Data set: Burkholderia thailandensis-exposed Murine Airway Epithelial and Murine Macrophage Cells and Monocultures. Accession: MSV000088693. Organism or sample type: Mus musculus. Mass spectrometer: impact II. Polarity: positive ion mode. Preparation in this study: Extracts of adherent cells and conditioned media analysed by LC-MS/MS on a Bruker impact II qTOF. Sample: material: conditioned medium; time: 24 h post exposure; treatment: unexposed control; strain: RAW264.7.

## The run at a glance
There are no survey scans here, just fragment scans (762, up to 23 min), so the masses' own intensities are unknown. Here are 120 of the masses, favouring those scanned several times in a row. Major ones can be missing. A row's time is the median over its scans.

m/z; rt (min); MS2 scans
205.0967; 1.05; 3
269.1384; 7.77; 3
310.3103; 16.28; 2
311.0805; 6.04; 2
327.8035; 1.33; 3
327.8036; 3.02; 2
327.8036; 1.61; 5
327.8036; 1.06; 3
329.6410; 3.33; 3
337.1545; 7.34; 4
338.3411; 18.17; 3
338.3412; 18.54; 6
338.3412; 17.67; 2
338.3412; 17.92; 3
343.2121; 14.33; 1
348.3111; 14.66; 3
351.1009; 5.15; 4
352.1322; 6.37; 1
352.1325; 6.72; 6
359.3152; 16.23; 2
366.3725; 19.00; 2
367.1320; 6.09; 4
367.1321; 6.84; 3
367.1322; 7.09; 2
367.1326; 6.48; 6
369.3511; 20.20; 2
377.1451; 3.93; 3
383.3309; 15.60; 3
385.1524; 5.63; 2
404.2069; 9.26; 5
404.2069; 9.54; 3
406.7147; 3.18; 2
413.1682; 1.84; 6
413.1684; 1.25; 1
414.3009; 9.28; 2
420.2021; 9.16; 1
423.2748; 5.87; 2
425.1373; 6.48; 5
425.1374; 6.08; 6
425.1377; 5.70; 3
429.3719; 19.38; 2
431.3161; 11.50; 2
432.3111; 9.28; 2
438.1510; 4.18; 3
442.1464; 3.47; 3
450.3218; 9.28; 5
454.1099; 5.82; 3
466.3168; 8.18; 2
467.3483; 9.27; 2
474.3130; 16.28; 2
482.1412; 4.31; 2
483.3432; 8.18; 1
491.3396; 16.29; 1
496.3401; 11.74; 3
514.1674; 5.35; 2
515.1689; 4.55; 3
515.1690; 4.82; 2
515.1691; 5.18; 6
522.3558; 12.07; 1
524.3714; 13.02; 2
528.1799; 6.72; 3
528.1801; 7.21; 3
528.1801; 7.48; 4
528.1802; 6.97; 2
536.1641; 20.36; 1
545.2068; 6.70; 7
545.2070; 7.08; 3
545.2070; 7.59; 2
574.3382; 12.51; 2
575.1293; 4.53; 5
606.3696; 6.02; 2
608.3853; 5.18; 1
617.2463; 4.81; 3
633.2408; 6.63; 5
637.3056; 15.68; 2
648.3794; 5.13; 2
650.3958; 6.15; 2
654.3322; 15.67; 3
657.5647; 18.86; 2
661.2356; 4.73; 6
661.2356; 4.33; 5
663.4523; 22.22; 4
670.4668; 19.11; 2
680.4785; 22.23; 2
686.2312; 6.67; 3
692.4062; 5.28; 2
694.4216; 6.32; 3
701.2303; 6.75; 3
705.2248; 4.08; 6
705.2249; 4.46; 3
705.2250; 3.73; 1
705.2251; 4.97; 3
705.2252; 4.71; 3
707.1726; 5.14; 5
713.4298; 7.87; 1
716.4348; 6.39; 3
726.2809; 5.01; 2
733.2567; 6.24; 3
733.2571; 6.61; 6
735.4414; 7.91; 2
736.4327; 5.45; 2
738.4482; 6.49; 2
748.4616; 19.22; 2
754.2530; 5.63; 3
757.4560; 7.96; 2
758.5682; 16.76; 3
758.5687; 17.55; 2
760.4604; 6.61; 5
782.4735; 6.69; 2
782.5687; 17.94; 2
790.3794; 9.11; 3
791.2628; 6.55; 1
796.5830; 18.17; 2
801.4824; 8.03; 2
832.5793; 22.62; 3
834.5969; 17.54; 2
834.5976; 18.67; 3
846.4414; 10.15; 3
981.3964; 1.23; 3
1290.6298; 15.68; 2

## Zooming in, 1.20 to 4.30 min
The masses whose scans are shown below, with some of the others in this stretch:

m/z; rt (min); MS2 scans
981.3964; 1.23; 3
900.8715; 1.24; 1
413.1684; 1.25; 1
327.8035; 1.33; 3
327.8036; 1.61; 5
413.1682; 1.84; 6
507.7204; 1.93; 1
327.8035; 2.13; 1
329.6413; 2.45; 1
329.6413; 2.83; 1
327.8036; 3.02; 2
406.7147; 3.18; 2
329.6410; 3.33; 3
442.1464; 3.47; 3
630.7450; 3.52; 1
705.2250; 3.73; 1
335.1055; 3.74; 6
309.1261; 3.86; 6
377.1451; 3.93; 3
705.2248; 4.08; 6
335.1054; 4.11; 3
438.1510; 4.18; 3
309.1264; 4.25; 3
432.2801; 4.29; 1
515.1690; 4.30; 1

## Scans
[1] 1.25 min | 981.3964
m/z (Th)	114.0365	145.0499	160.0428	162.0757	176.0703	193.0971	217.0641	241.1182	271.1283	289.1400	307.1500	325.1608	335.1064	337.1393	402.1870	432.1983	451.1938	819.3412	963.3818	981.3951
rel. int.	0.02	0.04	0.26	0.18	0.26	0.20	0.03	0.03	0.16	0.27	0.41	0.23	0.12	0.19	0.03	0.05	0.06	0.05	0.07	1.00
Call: Precursor loses H2O to 963.3818, C6H10O5 to 819.3412.

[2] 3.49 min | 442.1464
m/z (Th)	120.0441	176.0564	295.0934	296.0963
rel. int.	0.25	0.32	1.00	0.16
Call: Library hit: folic acid; C19H19N7O6; [M+H]+; N=c1nc(O)c2nc(CNc3ccc(C(=O)NC(CCC(=O)O)C(=O)O)cc3)cnc2[nH]1. (Carboxylic acids and derivatives).
Peak assignments:
176.0564 C7H6N5O+ (*Cc1cnc2[nH]c(=N)nc(O)c2n1)
120.0441 C7H6NO+

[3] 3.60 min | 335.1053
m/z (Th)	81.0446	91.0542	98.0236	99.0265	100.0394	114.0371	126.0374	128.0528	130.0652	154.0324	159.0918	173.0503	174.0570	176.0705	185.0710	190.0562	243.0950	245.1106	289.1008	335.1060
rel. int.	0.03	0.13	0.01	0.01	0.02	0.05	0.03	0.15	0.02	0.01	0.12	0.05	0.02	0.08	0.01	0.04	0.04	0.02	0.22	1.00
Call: C16H18N2O4S, [M+H]+: Penicillin G or an isomer (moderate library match). C(=O)(Cc1ccccc1)NC1C(=O)N2C1SC(C)(C)C2C(=O)O.
Peak assignments:
335.1060 C16H19N2O4S+ precursor
289.1008 C15H17N2O2S+
176.0705 C10H10NO2+
159.0918 C10H11N2+
128.0528 C6H10NS+
114.0371 C5H8NS+
91.0542 C7H7+
81.0446 C4H5N2+

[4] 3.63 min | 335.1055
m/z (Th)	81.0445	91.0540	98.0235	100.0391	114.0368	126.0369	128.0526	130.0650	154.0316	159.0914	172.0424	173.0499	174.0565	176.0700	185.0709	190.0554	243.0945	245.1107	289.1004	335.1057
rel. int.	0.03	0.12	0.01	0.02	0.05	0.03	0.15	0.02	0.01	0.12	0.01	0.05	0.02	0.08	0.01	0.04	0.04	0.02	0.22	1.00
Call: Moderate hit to Penicillin G, CC1(C)SC2C(NC(=O)Cc3ccccc3)C(=O)N2C1C(=O)O; C16H18N2O4S as [M+H]+. The formula is firmer than the structure.
Peak assignments:
335.1057 C16H19N2O4S+ precursor
289.1004 C15H17N2O2S+
176.0700 C10H10NO2+
159.0914 C10H11N2+
128.0526 C6H10NS+
114.0368 C5H8NS+
91.0540 C7H7+
81.0445 C4H5N2+

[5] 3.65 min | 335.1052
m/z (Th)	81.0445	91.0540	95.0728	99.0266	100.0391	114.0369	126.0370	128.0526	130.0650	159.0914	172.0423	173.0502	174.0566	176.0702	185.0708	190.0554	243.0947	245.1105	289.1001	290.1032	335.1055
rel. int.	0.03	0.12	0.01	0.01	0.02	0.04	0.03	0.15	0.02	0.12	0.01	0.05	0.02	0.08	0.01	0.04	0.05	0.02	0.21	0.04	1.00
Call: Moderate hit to Penicillin G, CC1(C)SC2C(NC(=O)Cc3ccccc3)C(=O)N2C1C(=O)O; C16H18N2O4S as [M+H]+. The formula is firmer than the structure.
Peak assignments:
335.1055 C16H19N2O4S+ precursor
289.1001 C15H17N2O2S+
176.0702 C10H10NO2+
159.0914 C10H11N2+
128.0526 C6H10NS+
114.0369 C5H8NS+
91.0540 C7H7+
81.0445 C4H5N2+

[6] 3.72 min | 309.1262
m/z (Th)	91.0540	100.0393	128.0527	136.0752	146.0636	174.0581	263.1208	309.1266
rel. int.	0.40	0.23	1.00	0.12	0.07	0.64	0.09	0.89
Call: The ion is C15H21N2O3S+. Likely class: Carboxylic acids and derivatives.
Peak assignments:
309.1266 C15H21N2O3S+ precursor
263.1208 C14H19N2OS+
174.0581 C7H12NO2S+
146.0636 C6H12NOS+
136.0752 C8H10NO+
128.0527 C6H10NS+
100.0393 C4H6NO2+
91.0540 C7H7+

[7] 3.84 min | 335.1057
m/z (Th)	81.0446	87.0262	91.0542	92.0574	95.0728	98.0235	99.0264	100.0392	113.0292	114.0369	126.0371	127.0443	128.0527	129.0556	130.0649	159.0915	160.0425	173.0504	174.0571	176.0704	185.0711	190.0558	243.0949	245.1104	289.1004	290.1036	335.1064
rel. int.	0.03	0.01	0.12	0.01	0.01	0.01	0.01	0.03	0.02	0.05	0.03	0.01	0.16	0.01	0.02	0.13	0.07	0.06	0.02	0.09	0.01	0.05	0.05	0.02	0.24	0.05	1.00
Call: Tentative: Penicillin G (C16H18N2O4S, [M+H]+), CC1(C)SC2C(NC(=O)Cc3ccccc3)C(=O)N2C1C(=O)O, or a close isomer. (Organic acids and derivatives / Carboxylic acids and derivatives).
Peak assignments:
335.1064 C16H19N2O4S+ precursor
289.1004 C15H17N2O2S+
176.0704 C10H10NO2+
160.0425 C6H10NO2S+
159.0915 C10H11N2+
128.0527 C6H10NS+
114.0369 C5H8NS+
91.0542 C7H7+
81.0446 C4H5N2+

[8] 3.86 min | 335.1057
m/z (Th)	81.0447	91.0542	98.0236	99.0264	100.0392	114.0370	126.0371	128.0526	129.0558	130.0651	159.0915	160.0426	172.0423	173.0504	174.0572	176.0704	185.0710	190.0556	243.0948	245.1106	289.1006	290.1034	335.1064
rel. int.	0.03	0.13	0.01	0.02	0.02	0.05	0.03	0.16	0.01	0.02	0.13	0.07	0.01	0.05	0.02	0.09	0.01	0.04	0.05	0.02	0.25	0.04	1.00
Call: Formula C16H18N2O4S, ion [M+H]+. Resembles Penicillin G (CC1(C)SC2C(NC(=O)Cc3ccccc3)C(=O)N2C1C(=O)O) but not peak for peak; possibly an isomer.
Peak assignments:
335.1064 C16H19N2O4S+ precursor
289.1006 C15H17N2O2S+
176.0704 C10H10NO2+
160.0426 C6H10NO2S+
159.0915 C10H11N2+
128.0526 C6H10NS+
114.0370 C5H8NS+
91.0542 C7H7+
81.0447 C4H5N2+

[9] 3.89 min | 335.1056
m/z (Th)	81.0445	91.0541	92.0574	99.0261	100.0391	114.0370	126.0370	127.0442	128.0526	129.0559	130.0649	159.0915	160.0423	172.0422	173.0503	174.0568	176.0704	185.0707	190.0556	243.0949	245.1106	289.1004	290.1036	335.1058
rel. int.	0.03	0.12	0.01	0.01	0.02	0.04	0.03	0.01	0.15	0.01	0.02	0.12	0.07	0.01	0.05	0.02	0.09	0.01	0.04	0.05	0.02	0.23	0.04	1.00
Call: [M+H]+ of C16H18N2O4S. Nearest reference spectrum Penicillin G, CC1(C)SC2C(NC(=O)Cc3ccccc3)C(=O)N2C1C(=O)O; the fit is partial, so an isomer is as likely. (Organic acids and derivatives > Carboxylic acids and derivatives).
Peak assignments:
335.1058 C16H19N2O4S+ precursor
289.1004 C15H17N2O2S+
176.0704 C10H10NO2+
160.0423 C6H10NO2S+
159.0915 C10H11N2+
128.0526 C6H10NS+
114.0370 C5H8NS+
91.0541 C7H7+
81.0445 C4H5N2+

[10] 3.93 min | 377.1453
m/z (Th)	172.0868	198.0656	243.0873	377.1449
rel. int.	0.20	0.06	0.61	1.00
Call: [M+H]+, C17H20N4O6, Cc1cc2nc3c(=O)[nH]c(=O)nc-3n(CC(O)C(O)C(O)CO)c2cc1C, Riboflavin [level 2]. Compound class: Pteridines and derivatives.
Peak assignments:
377.1449 C17H21N4O6+ precursor
198.0656 C11H8N3O+
172.0868 C10H10N3+

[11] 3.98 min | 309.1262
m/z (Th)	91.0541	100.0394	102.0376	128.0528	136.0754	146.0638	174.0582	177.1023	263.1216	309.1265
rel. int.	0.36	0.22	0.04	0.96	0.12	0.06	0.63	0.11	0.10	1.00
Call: The ion is C15H21N2O3S+. Likely class: Carboxylic acids and derivatives.
Peak assignments:
309.1265 C15H21N2O3S+ precursor
263.1216 C14H19N2OS+
177.1023 C10H13N2O+
174.0582 C7H12NO2S+
146.0638 C6H12NOS+
136.0754 C8H10NO+
128.0528 C6H10NS+
102.0376 C4H8NS+
100.0394 C4H6NO2+
91.0541 C7H7+

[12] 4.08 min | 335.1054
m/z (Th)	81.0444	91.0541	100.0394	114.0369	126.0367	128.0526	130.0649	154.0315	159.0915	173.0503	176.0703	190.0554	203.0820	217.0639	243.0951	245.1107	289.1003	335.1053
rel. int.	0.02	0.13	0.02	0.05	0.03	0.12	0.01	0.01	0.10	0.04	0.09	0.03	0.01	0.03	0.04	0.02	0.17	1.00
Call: Level 3: C16H18N2O4S | [M+H]+ | Penicillin G or isomer | C12SC(C)(C)C(C(=O)O)N1C(=O)C2NC(=O)Cc1ccccc1.
Peak assignments:
335.1053 C16H19N2O4S+ precursor
289.1003 C15H17N2O2S+
176.0703 C10H10NO2+
159.0915 C10H11N2+
128.0526 C6H10NS+
114.0369 C5H8NS+
91.0541 C7H7+
81.0444 C4H5N2+

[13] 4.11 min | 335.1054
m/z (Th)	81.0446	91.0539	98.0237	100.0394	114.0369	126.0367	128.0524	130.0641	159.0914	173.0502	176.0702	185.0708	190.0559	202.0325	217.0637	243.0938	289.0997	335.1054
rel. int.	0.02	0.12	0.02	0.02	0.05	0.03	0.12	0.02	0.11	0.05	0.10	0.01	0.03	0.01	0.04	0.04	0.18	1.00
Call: [M+H]+ of C16H18N2O4S. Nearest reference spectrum Penicillin G, O=C(Cc1ccccc1)NC1C(=O)N2C1SC(C)(C)C2C(=O)O; the fit is partial, so an isomer is as likely. Compound class: Organic acids and derivatives > Carboxylic acids and derivatives.
Peak assignments:
335.1054 C16H19N2O4S+ precursor
289.0997 C15H17N2O2S+
176.0702 C10H10NO2+
159.0914 C10H11N2+
128.0524 C6H10NS+
114.0369 C5H8NS+
91.0539 C7H7+
81.0446 C4H5N2+

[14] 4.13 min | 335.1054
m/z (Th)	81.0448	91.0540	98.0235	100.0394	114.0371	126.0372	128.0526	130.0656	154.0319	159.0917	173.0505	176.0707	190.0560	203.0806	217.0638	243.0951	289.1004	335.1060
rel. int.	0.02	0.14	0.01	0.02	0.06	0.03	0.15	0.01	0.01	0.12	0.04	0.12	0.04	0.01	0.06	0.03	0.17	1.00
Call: C16H18N2O4S, [M+H]+: Penicillin G or an isomer (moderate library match). CC1(C)SC2C(NC(=O)Cc3ccccc3)C(=O)N2C1C(=O)O.
Peak assignments:
335.1060 C16H19N2O4S+ precursor
289.1004 C15H17N2O2S+
176.0707 C10H10NO2+
159.0917 C10H11N2+
128.0526 C6H10NS+
114.0371 C5H8NS+
91.0540 C7H7+
81.0448 C4H5N2+

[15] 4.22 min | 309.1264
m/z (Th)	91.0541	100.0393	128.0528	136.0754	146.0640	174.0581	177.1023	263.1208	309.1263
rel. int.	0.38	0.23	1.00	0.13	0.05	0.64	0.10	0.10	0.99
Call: The ion is C15H21N2O3S+. Likely class: Carboxylic acids and derivatives.
Peak assignments:
309.1263 C15H21N2O3S+ precursor
263.1208 C14H19N2OS+
177.1023 C10H13N2O+
174.0581 C7H12NO2S+
146.0640 C6H12NOS+
136.0754 C8H10NO+
128.0528 C6H10NS+
100.0393 C4H6NO2+
91.0541 C7H7+

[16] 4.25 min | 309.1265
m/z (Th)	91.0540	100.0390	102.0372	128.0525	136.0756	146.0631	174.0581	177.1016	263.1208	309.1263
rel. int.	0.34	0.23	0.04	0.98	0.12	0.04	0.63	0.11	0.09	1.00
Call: The ion is C15H21N2O3S+. Likely class: Carboxylic acids and derivatives.
Peak assignments:
309.1263 C15H21N2O3S+ precursor
263.1208 C14H19N2OS+
177.1016 C10H13N2O+
174.0581 C7H12NO2S+
146.0631 C6H12NOS+
136.0756 C8H10NO+
128.0525 C6H10NS+
102.0372 C4H8NS+
100.0390 C4H6NO2+
91.0540 C7H7+

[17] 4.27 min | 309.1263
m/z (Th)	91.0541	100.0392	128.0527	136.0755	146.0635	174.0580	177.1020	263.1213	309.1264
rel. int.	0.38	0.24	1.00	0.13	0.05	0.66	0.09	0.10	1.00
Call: The ion is C15H21N2O3S+. Likely class: Carboxylic acids and derivatives.
Peak assignments:
309.1264 C15H21N2O3S+ precursor
263.1213 C14H19N2OS+
177.1020 C10H13N2O+
174.0580 C7H12NO2S+
146.0635 C6H12NOS+
136.0755 C8H10NO+
128.0527 C6H10NS+
100.0392 C4H6NO2+
91.0541 C7H7+

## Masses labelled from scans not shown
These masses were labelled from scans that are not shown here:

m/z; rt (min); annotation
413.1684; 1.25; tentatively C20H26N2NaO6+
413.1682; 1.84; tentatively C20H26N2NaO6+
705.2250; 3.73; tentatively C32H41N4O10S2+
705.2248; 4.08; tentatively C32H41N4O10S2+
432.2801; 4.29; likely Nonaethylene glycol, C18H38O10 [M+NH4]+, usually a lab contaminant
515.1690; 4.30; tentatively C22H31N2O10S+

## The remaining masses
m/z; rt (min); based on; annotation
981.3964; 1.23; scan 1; no label
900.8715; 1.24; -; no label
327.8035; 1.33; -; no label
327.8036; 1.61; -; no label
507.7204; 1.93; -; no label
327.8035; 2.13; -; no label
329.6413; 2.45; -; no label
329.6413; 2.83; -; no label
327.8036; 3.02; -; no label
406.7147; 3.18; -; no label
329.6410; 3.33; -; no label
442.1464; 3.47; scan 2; putatively folic acid, C19H19N7O6 [M+H]+
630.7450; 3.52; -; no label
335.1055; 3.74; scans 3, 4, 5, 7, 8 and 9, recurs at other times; tentatively Penicillin G or an isomer, C16H18N2O4S [M+H]+ (perhaps background, or a peak's tail)
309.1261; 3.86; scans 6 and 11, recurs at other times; C15H21N2O3S+ (perhaps background, or a peak's tail)
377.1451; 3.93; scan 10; putatively Riboflavin, C17H20N4O6 [M+H]+
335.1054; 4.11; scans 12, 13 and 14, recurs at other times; tentatively Penicillin G or an isomer, C16H18N2O4S [M+H]+ (perhaps background, or a peak's tail)
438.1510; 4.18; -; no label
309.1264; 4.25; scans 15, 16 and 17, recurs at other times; C15H21N2O3S+ (perhaps background, or a peak's tail)